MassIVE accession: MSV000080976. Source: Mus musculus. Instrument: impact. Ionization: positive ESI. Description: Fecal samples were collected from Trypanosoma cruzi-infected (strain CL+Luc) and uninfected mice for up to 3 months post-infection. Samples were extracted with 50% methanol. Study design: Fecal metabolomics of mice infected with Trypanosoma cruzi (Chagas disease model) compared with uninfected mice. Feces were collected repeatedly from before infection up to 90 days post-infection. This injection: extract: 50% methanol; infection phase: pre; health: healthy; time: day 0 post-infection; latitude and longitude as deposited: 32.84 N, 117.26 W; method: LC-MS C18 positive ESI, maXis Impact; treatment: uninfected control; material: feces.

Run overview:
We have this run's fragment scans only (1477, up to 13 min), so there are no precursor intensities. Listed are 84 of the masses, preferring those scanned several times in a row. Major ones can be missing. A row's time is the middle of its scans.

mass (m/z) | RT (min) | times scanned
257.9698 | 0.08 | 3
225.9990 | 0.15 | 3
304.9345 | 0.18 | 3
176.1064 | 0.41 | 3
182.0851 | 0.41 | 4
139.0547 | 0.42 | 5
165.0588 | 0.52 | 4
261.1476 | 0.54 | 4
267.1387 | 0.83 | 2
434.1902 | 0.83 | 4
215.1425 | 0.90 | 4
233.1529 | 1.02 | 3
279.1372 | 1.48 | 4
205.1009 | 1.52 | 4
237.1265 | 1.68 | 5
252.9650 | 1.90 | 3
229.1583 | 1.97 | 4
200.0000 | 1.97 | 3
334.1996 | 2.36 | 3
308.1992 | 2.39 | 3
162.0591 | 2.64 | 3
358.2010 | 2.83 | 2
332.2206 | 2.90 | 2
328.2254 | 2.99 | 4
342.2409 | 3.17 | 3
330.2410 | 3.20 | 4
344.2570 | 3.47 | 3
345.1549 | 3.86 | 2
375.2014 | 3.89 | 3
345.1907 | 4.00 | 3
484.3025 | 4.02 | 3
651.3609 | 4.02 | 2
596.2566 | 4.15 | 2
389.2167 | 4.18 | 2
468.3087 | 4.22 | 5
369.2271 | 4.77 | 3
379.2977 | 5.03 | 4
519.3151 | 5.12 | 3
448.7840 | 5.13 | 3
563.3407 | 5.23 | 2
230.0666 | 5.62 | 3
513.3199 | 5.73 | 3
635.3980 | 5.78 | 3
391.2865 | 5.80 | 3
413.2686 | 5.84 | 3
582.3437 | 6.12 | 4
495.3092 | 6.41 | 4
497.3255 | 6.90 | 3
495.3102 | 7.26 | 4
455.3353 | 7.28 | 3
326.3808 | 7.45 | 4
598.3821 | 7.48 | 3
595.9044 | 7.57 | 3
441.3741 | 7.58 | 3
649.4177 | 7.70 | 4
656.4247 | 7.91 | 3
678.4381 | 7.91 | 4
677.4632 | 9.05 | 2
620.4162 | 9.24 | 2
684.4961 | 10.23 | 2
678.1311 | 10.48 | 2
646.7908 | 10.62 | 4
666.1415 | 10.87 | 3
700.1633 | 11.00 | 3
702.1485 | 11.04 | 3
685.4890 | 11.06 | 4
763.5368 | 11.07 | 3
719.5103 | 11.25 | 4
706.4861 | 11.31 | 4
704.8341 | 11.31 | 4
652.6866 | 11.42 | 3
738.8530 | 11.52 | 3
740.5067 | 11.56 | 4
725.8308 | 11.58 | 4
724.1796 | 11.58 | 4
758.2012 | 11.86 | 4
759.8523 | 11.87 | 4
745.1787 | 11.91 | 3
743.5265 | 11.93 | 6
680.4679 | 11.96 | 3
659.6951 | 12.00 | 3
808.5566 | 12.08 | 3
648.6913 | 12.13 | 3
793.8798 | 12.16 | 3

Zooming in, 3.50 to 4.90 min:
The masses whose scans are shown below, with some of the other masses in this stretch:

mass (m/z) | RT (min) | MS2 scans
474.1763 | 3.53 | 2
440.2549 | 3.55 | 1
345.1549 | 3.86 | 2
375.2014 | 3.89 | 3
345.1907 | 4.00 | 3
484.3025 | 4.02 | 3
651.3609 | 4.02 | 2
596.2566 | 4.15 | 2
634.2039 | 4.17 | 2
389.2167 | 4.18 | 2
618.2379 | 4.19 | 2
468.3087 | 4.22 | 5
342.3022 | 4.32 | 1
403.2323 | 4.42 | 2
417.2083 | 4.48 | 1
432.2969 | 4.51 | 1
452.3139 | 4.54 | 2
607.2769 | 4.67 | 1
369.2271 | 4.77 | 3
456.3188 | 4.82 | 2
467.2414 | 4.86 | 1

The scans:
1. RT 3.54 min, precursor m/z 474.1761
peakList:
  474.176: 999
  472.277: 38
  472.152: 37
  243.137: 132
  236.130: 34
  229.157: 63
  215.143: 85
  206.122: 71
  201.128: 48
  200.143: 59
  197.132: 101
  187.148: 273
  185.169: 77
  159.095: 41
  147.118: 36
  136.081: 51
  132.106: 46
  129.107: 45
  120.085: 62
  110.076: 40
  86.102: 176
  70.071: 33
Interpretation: No formula scored well. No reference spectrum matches.

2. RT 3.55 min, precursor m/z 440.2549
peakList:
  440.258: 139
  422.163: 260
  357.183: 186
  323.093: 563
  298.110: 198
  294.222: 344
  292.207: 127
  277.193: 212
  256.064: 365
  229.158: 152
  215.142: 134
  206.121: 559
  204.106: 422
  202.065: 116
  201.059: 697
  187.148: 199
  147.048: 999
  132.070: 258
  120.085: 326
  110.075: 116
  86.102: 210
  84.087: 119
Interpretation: The ion is C25H34N3O4+. This scan alone may not settle the call. Much of the strong signal is not assigned to this ion.

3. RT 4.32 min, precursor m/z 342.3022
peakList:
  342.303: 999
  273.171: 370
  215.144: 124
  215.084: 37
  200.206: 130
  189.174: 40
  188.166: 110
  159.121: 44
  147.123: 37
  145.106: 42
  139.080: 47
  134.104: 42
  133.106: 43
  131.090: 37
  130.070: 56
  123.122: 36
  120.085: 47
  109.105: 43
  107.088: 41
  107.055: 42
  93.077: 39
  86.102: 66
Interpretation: No formula scored well. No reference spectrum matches.

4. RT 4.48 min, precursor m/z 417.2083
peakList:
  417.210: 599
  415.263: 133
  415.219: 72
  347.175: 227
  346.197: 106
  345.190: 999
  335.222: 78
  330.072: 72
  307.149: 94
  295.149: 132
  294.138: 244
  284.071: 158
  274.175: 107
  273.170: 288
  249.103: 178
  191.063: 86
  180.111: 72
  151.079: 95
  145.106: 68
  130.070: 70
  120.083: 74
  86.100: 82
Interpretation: No formula scored well. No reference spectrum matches.

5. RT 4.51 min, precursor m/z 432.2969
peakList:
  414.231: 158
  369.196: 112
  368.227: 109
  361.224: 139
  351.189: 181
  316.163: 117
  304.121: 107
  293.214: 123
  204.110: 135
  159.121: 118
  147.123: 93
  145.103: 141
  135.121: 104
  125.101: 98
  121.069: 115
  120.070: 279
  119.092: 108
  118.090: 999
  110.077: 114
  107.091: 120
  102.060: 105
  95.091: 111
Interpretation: No formula scored well. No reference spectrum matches.

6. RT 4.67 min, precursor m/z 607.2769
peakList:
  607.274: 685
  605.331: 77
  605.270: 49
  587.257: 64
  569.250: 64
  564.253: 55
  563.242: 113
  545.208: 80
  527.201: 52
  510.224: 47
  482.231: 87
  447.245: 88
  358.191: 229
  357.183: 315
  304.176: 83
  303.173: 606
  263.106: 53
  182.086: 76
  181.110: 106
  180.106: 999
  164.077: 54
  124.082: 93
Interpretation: Ion formula probably C31H43O12+. This spectrum alone may not be enough to confirm it. Much of the strong signal is not assigned to this ion.

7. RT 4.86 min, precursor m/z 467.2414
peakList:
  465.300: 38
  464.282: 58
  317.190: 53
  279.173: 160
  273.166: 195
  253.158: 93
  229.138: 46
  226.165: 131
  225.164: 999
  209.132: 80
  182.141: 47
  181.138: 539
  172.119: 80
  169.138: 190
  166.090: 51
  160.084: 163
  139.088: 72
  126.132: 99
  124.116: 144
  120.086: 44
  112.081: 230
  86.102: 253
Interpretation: Ion formula probably C23H35N2O8+. This spectrum alone may not be enough to confirm it.

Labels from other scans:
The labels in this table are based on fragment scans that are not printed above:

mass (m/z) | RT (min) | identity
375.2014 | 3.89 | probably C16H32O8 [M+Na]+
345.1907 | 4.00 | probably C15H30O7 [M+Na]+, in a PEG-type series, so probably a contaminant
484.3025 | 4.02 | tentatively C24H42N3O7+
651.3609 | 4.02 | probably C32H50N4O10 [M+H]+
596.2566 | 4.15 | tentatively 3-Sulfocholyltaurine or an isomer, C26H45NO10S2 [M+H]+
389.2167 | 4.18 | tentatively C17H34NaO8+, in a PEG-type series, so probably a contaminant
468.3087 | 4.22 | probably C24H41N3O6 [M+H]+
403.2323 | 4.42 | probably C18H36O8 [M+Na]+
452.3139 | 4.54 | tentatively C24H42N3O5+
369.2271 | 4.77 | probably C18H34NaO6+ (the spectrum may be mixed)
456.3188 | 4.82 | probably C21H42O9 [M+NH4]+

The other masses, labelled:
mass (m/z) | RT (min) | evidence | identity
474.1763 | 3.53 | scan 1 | not assigned
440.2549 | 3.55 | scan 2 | probably C25H34N3O4+ (the spectrum may be mixed)
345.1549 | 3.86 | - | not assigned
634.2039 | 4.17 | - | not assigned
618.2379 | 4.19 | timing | probably [M+Na]+ of the molecule that gives 596.2566 (tentatively 3-Sulfocholyltaurine or an isomer)
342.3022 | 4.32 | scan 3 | not assigned
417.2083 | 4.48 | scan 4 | not assigned
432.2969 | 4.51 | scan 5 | not assigned
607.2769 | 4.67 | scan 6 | tentatively C31H43O12+ (the spectrum may be mixed)
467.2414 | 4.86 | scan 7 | tentatively C23H35N2O8+

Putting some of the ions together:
- At 4.15 min, 2 masses probably come from one molecule, tentatively 3-Sulfocholyltaurine or an isomer (C26H45NO10S2): 596.2566 [M+H]+ and 618.2379 [M+Na]+.